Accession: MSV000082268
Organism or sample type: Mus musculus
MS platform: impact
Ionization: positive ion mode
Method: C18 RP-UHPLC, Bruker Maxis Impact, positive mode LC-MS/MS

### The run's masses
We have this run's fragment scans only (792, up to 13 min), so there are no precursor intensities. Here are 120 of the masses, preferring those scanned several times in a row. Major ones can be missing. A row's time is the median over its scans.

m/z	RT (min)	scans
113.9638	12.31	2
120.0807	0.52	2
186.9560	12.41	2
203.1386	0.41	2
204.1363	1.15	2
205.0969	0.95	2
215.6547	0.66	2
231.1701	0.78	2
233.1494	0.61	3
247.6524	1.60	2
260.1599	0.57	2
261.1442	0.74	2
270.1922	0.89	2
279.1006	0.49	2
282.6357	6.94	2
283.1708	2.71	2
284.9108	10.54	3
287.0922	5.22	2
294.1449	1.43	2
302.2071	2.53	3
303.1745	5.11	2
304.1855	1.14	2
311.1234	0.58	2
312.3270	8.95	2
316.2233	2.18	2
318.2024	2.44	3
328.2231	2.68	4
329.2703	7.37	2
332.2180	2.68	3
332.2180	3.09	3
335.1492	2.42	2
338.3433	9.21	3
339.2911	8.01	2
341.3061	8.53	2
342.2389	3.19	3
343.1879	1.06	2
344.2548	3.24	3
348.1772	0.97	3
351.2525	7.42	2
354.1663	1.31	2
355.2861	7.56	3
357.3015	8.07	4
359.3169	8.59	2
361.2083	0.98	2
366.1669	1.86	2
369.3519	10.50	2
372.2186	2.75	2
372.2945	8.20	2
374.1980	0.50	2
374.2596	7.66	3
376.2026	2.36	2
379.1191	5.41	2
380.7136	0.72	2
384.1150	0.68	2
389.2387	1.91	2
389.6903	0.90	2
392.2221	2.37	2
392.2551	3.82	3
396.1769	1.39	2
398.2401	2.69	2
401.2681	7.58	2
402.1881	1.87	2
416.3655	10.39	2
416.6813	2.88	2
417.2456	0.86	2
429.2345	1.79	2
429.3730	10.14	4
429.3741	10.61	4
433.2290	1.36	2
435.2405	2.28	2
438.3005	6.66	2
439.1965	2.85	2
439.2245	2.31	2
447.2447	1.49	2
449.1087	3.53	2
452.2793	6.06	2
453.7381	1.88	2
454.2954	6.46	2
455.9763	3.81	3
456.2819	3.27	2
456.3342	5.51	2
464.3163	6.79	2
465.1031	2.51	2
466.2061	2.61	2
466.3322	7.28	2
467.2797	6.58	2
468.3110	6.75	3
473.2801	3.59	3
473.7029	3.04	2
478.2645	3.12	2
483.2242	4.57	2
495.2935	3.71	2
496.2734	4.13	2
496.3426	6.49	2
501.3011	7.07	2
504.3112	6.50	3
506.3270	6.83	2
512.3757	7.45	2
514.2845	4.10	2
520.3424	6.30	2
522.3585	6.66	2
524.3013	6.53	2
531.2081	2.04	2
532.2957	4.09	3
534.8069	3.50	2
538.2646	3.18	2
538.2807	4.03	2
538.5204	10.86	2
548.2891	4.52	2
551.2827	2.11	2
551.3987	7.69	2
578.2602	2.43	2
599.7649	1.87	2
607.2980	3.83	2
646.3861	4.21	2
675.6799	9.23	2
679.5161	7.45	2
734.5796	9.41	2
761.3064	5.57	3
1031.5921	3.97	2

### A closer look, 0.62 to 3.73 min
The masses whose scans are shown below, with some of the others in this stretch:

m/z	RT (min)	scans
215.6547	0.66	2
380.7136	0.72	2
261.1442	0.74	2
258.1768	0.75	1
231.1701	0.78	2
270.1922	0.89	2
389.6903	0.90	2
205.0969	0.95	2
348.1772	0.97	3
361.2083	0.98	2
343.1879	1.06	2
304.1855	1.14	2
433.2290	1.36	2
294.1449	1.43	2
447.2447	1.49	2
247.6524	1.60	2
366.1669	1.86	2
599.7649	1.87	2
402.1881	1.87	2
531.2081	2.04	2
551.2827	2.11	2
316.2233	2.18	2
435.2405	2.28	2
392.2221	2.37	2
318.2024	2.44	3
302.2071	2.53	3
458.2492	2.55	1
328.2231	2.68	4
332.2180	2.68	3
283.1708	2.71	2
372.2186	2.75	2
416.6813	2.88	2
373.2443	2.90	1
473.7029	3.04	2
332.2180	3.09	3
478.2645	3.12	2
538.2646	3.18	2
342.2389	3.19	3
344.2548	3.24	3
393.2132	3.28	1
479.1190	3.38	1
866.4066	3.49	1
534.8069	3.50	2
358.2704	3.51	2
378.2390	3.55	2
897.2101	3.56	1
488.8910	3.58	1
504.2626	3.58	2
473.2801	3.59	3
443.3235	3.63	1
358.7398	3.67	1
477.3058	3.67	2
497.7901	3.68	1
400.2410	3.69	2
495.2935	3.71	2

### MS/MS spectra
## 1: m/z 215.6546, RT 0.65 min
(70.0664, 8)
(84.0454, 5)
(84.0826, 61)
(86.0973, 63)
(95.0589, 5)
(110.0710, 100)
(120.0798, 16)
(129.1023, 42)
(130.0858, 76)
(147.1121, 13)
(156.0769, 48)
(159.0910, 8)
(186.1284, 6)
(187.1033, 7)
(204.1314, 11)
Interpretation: Not annotated.

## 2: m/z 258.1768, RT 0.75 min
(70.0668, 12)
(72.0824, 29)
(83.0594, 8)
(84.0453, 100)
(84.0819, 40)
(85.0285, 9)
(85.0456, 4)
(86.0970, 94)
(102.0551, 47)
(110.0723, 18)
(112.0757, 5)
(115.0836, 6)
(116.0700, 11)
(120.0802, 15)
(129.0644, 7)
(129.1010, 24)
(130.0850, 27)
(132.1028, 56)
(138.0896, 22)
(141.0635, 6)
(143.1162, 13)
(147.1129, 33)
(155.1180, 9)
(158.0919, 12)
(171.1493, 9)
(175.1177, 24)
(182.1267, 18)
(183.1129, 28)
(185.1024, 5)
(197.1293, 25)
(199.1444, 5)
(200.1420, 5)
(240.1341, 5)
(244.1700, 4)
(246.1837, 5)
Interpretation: Low-mass fragments fit 86.0970 C5H12N+, 72.0824 C4H10N+, 70.0668 C4H8N+.

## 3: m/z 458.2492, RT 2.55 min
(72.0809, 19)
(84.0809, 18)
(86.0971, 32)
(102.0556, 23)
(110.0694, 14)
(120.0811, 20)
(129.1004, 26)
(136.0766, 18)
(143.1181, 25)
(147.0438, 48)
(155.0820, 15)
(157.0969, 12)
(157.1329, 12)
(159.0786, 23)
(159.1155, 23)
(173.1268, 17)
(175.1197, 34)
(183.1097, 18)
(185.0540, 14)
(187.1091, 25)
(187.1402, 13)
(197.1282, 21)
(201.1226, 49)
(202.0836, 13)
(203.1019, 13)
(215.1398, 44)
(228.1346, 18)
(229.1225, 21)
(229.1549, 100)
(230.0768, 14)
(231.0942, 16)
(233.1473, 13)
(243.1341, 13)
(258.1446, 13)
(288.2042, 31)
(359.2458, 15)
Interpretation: Low-mass fragments fit 102.0556 C4H8NO2+, 86.0971 C5H12N+, 84.0809 C5H10N+, 72.0809 C4H10N+.

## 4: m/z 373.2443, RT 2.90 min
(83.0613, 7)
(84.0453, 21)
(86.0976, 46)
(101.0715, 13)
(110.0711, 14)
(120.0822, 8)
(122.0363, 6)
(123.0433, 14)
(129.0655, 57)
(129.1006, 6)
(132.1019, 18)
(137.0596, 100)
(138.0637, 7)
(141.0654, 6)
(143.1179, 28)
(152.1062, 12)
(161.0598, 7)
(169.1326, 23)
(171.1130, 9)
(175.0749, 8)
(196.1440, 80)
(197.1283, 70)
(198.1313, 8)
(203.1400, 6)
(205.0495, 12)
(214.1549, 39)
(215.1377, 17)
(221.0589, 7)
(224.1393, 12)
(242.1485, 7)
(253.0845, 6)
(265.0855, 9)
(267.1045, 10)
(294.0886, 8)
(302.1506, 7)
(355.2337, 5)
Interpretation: Ion C17H33N4O5+, likely [M+H]+ of C17H32N4O5; structure open. (p = 0.91).
Assigned peaks: 83.0613 = C4H7N2+; 84.0453 = C4H6NO+; 86.0976 = C5H12N+; 101.0715 = C4H9N2O+; 110.0711 = C5H8N3+; 122.0363 = C5H4N3O+; 123.0433 = C7H7O2+; 129.0655 = C5H9N2O2+; 132.1019 = C6H14NO2+; 137.0596 = C8H9O2+; 141.0654 = C6H9N2O2+; 143.1179 = C7H15N2O+; 161.0598 = C10H9O2+; 169.1326 = C9H17N2O+; 171.1130 = C8H15N2O2+; 175.0749 = C11H11O2+; 196.1440 = C10H18N3O+; 197.1283 = C10H17N2O2+; 203.1400 = C9H19N2O3+; 214.1549 = C10H20N3O2+; 215.1377 = C10H19N2O3+; 224.1393 = C11H18N3O2+; 242.1485 = C11H20N3O3+; 355.2337 = C17H31N4O4+ (H2O lost)
Structure candidates for C17H32N4O5 [M+H]+, most likely first: Gln-Ile-Leu, CCC(C)C(NC(=O)C(N)CCC(N)=O)C(=O)NC(CC(C)C)C(=O)O (0.13); Gln-Leu-Leu, CC(C)CC(NC(=O)C(CC(C)C)NC(=O)C(N)CCC(N)=O)C(=O)O (0.12); Gln-Leu-Ile, CCC(C)C(NC(=O)C(CC(C)C)NC(=O)C(N)CCC(N)=O)C(=O)O (0.08); Gln-Ile-Ile, CCC(C)C(NC(=O)C(NC(=O)C(N)CCC(N)=O)C(C)CC)C(=O)O (0.06); other (0.61)

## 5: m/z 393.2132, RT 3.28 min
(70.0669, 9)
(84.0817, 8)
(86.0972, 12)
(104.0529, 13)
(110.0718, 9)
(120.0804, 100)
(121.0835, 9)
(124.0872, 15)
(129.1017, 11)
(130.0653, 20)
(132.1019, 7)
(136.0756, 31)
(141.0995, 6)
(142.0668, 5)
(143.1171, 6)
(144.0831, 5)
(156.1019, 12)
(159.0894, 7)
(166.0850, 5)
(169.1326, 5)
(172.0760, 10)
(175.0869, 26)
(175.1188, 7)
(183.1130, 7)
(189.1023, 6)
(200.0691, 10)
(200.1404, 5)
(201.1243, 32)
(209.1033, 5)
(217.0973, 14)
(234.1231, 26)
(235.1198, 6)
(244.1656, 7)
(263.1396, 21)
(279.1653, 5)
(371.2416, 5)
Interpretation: Tentatively Leu-Asn-Phe, CC(C)CC(N)C(=O)NC(CC(N)=O)C(=O)NC(Cc1ccccc1)C(=O)O or a related isomer (C19H28N4O5, [M+H]+). (p = 0.52).
Assigned peaks: 70.0669 = C4H8N+; 84.0817 = C5H10N+; 86.0972 = C5H12N+; 110.0718 = C5H8N3+; 124.0872 = C6H10N3+; 129.1017 = C6H13N2O+; 130.0653 = C9H8N+; 132.1019 = C6H14NO2+; 136.0756 = C8H10NO+; 142.0668 = C10H8N+; 143.1171 = C7H15N2O+; 156.1019 = C8H14NO2+; 169.1326 = C9H17N2O+; 172.0760 = C11H10NO+; 175.0869 = C10H11N2O+; 175.1188 = C6H15N4O2+; 183.1130 = C9H15N2O2+; 189.1023 = C11H13N2O+; 200.1404 = C9H18N3O2+; 201.1243 = C9H17N2O3+; 209.1033 = C9H13N4O2+; 217.0973 = C12H13N2O2+; 234.1231 = C12H16N3O2+; 235.1198 = C11H15N4O2+; 244.1656 = C11H22N3O3+; 263.1396 = C14H19N2O3+; 279.1653 = C10H23N4O5+

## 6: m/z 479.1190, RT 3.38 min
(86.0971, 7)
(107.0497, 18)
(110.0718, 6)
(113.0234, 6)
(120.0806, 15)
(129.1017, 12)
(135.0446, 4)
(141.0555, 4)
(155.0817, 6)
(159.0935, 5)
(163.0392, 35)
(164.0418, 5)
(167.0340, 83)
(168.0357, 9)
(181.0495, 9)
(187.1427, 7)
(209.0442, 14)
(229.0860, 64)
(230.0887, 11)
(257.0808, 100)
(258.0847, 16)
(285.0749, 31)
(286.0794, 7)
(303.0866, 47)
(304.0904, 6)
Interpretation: Losses from the precursor: C6H8O6 to 303.0866. Low-mass fragments fit 86.0971 C5H12N+.

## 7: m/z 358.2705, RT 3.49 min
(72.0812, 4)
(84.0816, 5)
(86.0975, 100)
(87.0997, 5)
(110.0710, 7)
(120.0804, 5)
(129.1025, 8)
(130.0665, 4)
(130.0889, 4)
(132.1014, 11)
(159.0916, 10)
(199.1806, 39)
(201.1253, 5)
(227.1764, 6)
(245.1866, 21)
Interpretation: Ion C18H36N3O4+, likely [M+H]+ of C18H35N3O4; structure open. (p = 0.95).
Assigned peaks: 72.0812 = C4H10N+; 84.0816 = C5H10N+; 86.0975 = C5H12N+; 110.0710 = C5H8N3+; 129.1025 = C6H13N2O+; 130.0665 = C9H8N+; 132.1014 = C6H14NO2+; 159.0916 = C10H11N2+; 199.1806 = C11H23N2O+; 201.1253 = C9H17N2O3+; 227.1764 = C12H23N2O2+; 245.1866 = C12H25N2O3+
Structure candidates for C18H35N3O4 [M+H]+, most likely first: Leu-leu-leu, CC(C)CC(N)C(=O)NC(CC(C)C)C(=O)NC(CC(C)C)C(=O)O (0.15); Ile-Ile-Ile, CCC(C)C(N)C(=O)NC(C(=O)NC(C(=O)O)C(C)CC)C(C)CC (0.04); other (0.81)

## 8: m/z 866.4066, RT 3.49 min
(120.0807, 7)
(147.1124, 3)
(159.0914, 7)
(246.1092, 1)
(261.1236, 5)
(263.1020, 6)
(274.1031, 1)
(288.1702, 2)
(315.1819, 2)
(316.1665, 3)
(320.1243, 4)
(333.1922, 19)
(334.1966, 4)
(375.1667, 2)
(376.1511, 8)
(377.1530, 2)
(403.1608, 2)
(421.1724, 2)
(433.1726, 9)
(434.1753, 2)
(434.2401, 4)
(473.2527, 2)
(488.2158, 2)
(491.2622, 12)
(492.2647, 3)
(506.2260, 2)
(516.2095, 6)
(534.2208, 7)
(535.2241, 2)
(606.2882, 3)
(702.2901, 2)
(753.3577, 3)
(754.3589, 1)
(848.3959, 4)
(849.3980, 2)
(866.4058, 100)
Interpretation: Tentative composition C41H56N9O12+. (p = 0.64).
Assigned peaks: 147.1124 = C6H15N2O2+; 159.0914 = C10H11N2+; 848.3959 = C41H54N9O11+ (H2O lost); 866.4058 = C41H56N9O12+ precursor

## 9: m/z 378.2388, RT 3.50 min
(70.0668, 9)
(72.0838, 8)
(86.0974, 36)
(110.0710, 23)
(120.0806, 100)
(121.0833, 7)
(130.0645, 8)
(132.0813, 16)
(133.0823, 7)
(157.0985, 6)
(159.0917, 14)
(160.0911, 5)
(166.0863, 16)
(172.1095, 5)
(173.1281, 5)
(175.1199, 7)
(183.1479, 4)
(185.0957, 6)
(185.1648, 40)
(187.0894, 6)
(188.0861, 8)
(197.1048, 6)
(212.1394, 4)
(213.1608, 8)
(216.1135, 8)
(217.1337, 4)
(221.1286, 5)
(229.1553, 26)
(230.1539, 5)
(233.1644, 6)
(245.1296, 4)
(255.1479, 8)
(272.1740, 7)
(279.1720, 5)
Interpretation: Tentatively Val-Phe-Ile, CCC(C)C(NC(=O)C(Cc1ccccc1)NC(=O)C(N)C(C)C)C(=O)O or a related isomer (C20H31N3O4, [M+H]+). (p = 0.51).
Assigned peaks: 70.0668 = C4H8N+; 86.0974 = C5H12N+; 110.0710 = C5H8N3+; 130.0645 = C9H8N+; 132.0813 = C9H10N+; 157.0985 = C7H13N2O2+; 159.0917 = C10H11N2+; 166.0863 = C9H12NO2+; 172.1095 = C7H14N3O2+; 173.1281 = C8H17N2O2+; 183.1479 = C10H19N2O+; 185.0957 = C13H13O+; 185.1648 = C10H21N2O+; 212.1394 = C10H18N3O2+; 213.1608 = C11H21N2O2+; 216.1135 = C12H14N3O+; 217.1337 = C13H17N2O+; 221.1286 = C12H17N2O2+; 229.1553 = C11H21N2O3+; 230.1539 = C15H20NO+; 233.1644 = C14H21N2O+; 245.1296 = C14H17N2O2+; 279.1720 = C15H23N2O3+ (C5H9NO lost)

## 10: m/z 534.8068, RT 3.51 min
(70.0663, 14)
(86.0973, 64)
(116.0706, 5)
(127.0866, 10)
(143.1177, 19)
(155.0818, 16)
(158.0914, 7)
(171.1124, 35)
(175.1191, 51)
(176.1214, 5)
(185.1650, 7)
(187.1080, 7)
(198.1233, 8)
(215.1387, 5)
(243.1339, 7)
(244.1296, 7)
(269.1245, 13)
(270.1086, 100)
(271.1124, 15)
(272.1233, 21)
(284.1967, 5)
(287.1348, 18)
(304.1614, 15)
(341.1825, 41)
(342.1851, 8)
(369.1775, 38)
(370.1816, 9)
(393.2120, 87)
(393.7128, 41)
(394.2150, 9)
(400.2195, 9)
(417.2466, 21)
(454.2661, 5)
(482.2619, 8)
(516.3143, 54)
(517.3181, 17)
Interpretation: Low-mass fragments fit 116.0706 C5H10NO2+, 86.0973 C5H12N+, 70.0663 C4H8N+.

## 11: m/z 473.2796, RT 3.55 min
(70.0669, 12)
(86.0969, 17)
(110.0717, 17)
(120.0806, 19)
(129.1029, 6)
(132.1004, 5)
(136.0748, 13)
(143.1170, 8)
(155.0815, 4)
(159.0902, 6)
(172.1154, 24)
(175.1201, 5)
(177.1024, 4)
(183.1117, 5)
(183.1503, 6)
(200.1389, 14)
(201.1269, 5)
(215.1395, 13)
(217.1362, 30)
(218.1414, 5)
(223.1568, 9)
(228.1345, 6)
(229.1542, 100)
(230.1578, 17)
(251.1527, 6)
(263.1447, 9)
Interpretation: Ion C22H41N4O5S+, likely [M+H]+ of C22H40N4O5S; structure open. (p = 0.85).
Assigned peaks: 86.0969 = C5H12N+; 110.0717 = C5H8N3+; 129.1029 = C6H13N2O+; 143.1170 = C7H15N2O+; 155.0815 = C7H11N2O2+; 172.1154 = C9H18NS+; 175.1201 = C6H15N4O2+; 177.1024 = C10H13N2O+; 183.1117 = C9H15N2O2+; 183.1503 = C10H19N2O+; 200.1389 = C9H18N3O2+; 201.1269 = C14H17O+; 215.1395 = C10H19N2O3+; 228.1345 = C10H18N3O3+; 229.1542 = C11H21N2O3+

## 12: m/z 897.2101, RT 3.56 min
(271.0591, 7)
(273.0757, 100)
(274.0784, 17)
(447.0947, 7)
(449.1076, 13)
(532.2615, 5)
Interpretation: Tentative composition C42H41O22+. (p = 0.85).
Assigned peaks: 271.0591 = C15H11O5+; 273.0757 = C15H13O5+; 447.0947 = C21H19O11+

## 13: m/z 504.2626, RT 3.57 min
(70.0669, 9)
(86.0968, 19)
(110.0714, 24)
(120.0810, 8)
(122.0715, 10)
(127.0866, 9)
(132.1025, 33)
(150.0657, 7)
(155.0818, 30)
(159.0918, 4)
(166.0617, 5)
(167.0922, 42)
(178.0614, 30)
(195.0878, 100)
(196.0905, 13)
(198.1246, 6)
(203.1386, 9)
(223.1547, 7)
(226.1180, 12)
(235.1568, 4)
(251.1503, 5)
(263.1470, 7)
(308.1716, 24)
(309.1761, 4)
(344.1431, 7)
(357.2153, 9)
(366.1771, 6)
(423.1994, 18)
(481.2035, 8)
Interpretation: Low-mass fragments fit 86.0968 C5H12N+, 70.0669 C4H8N+.

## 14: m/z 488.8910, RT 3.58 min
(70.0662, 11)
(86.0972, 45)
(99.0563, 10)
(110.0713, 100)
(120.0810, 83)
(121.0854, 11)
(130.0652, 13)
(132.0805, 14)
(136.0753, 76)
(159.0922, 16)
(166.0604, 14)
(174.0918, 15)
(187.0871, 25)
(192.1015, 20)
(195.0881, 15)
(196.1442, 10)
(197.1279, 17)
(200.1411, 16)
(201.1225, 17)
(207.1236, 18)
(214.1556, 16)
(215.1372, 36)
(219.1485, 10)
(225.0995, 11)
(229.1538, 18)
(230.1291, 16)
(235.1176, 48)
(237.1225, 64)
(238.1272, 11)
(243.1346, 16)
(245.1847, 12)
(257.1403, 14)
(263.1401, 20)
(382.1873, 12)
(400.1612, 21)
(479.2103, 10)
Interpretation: Low-mass fragments fit 99.0563 C4H7N2O+, 86.0972 C5H12N+, 70.0662 C4H8N+.

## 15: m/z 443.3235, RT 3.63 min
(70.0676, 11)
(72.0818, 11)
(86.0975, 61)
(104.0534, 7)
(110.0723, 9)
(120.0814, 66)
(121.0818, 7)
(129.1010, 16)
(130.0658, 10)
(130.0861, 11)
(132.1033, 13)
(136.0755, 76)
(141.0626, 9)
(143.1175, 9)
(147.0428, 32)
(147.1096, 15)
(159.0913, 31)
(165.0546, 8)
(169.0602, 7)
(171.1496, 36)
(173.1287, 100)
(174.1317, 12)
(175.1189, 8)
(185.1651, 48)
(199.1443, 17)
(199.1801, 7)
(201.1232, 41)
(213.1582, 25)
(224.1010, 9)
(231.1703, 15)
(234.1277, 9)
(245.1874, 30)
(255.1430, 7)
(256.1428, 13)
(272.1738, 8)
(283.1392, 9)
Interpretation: Tentative composition C22H43N4O5+. (p = 0.69).
Assigned peaks: 72.0818 = C4H10N+; 86.0975 = C5H12N+; 110.0723 = C5H8N3+; 130.0658 = C9H8N+; 130.0861 = C6H12NO2+; 132.1033 = C6H14NO2+; 136.0755 = C8H10NO+; 143.1175 = C7H15N2O+; 159.0913 = C10H11N2+; 165.0546 = C9H9O3+; 169.0602 = C7H9N2O3+; 171.1496 = C9H19N2O+; 173.1287 = C8H17N2O2+; 175.1189 = C6H15N4O2+; 185.1651 = C10H21N2O+; 199.1443 = C10H19N2O2+; 199.1801 = C11H23N2O+; 201.1232 = C9H17N2O3+; 231.1703 = C11H23N2O3+; 234.1277 = C17H16N+; 245.1874 = C12H25N2O3+

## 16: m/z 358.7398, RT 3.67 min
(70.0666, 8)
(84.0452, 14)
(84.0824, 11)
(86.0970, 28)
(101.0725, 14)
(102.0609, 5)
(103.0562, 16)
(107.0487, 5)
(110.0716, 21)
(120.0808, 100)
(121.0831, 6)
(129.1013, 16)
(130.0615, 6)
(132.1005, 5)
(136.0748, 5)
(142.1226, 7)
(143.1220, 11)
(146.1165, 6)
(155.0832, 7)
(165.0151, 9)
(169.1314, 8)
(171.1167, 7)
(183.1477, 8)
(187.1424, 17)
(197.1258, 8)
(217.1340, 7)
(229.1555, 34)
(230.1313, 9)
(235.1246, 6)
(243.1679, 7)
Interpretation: Low-mass fragments fit 101.0725 C4H9N2O+, 86.0970 C5H12N+, 84.0824 C5H10N+, 84.0452 C4H6NO+, 70.0666 C4H8N+.

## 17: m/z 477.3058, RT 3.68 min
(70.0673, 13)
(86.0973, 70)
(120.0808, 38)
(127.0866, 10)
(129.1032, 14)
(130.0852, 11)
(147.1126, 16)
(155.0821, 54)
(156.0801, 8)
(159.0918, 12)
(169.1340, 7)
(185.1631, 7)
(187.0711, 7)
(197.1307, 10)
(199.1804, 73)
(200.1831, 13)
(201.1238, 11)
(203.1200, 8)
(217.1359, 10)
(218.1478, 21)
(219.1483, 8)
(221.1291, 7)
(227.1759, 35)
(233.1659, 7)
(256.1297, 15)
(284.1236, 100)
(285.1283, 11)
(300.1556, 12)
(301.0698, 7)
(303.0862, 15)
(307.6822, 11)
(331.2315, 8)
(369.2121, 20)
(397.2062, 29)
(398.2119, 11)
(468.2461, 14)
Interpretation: Ion C25H41N4O5+, likely [M+H]+ of C25H40N4O5; structure open. A better scan would help confirm this. (p = 0.76).
Assigned peaks: 86.0973 = C5H12N+; 127.0866 = C6H11N2O+; 129.1032 = C6H13N2O+; 147.1126 = C6H15N2O2+; 155.0821 = C7H11N2O2+; 156.0801 = C11H10N+; 159.0918 = C10H11N2+; 169.1340 = C9H17N2O+; 187.0711 = C7H11N2O4+; 197.1307 = C10H17N2O2+; 199.1804 = C11H23N2O+; 201.1238 = C9H17N2O3+; 203.1200 = C12H15N2O+; 217.1359 = C13H17N2O+; 221.1291 = C12H17N2O2+; 227.1759 = C12H23N2O2+; 233.1659 = C14H21N2O+; 256.1297 = C11H18N3O4+; 284.1236 = C12H18N3O5+; 300.1556 = C13H22N3O5+; 369.2121 = C17H29N4O5+
Structure candidates for C25H40N4O5 [M+H]+, most likely first: CC(C)CC(N)C(=O)NC(C(=O)NC(C(=O)NC(Cc1ccccc1)C(=O)O)C(C)C)C(C)C (in silico) (0.07); CCC(C)C(N)C(=O)NC(C(=O)NC(C(=O)NC(Cc1ccccc1)C(=O)O)C(C)C)C(C)C (in silico) (0.03); other (0.90)

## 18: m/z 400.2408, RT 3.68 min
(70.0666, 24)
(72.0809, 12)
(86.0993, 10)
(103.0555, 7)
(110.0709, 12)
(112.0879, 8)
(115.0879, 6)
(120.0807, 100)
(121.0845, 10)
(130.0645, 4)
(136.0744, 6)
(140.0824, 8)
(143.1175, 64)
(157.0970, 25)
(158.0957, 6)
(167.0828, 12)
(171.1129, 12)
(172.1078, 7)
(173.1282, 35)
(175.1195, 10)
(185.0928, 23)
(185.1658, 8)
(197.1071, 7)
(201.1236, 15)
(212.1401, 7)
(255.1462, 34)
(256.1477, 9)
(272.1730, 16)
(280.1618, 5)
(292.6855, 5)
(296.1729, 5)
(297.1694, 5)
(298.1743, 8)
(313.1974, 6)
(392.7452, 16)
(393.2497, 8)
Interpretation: Low-mass fragments fit 115.0879 C5H11N2O+, 72.0809 C4H10N+, 70.0666 C4H8N+.

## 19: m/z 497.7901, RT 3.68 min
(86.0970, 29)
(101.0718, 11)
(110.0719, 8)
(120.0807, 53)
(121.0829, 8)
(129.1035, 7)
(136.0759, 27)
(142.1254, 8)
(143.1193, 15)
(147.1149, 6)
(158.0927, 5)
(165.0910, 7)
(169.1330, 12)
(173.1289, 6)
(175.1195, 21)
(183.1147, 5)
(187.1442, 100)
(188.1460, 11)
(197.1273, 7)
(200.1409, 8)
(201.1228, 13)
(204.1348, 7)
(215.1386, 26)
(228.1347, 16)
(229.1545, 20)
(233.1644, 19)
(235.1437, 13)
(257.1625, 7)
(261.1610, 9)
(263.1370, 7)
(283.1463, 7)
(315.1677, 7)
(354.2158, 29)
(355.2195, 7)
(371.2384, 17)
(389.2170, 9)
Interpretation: Low-mass fragments fit 101.0718 C4H9N2O+, 86.0970 C5H12N+.

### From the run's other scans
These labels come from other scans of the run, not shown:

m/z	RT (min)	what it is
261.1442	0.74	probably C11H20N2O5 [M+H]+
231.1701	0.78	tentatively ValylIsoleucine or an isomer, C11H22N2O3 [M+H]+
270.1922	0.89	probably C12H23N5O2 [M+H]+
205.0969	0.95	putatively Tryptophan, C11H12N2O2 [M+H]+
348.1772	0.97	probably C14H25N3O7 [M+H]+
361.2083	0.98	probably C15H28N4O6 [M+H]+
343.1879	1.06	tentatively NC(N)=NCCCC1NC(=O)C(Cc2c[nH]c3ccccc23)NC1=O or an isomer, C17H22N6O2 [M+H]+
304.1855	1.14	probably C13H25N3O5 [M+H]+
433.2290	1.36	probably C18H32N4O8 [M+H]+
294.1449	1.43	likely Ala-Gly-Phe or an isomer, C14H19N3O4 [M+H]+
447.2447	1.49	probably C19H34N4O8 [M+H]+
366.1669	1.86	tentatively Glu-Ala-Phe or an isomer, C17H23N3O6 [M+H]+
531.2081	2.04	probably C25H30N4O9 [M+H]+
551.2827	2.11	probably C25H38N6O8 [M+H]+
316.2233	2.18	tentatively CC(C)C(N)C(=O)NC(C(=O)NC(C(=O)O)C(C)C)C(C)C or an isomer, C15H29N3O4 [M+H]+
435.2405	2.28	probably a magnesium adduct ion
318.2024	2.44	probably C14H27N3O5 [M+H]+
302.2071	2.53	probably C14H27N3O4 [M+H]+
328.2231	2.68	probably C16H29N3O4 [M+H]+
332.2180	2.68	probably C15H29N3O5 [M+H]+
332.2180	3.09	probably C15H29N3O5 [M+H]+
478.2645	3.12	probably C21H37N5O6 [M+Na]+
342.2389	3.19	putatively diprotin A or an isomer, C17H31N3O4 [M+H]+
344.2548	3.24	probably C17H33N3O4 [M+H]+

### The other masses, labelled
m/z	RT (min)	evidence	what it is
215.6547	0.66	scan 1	unlabelled
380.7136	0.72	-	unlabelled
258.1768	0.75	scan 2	unlabelled
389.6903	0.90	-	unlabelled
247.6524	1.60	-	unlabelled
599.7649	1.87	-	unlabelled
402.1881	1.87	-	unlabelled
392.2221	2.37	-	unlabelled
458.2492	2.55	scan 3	unlabelled
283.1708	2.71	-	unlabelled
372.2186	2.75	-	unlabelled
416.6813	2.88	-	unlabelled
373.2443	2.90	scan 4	probably C17H32N4O5 [M+H]+
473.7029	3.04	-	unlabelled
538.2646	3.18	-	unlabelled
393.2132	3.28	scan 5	tentatively Leu-Asn-Phe or an isomer, C19H28N4O5 [M+H]+
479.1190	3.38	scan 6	unlabelled
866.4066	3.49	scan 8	tentatively C41H56N9O12+
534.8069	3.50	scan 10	unlabelled
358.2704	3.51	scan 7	probably C18H35N3O4 [M+H]+
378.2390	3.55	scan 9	tentatively Val-Phe-Ile or an isomer, C20H31N3O4 [M+H]+
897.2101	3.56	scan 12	tentatively C42H41O22+
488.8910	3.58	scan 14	unlabelled
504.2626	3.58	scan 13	unlabelled
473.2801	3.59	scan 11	probably C22H40N4O5S [M+H]+
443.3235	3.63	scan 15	tentatively C22H43N4O5+
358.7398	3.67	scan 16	unlabelled
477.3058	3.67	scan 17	probably C25H40N4O5 [M+H]+
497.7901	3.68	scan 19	unlabelled
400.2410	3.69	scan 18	unlabelled
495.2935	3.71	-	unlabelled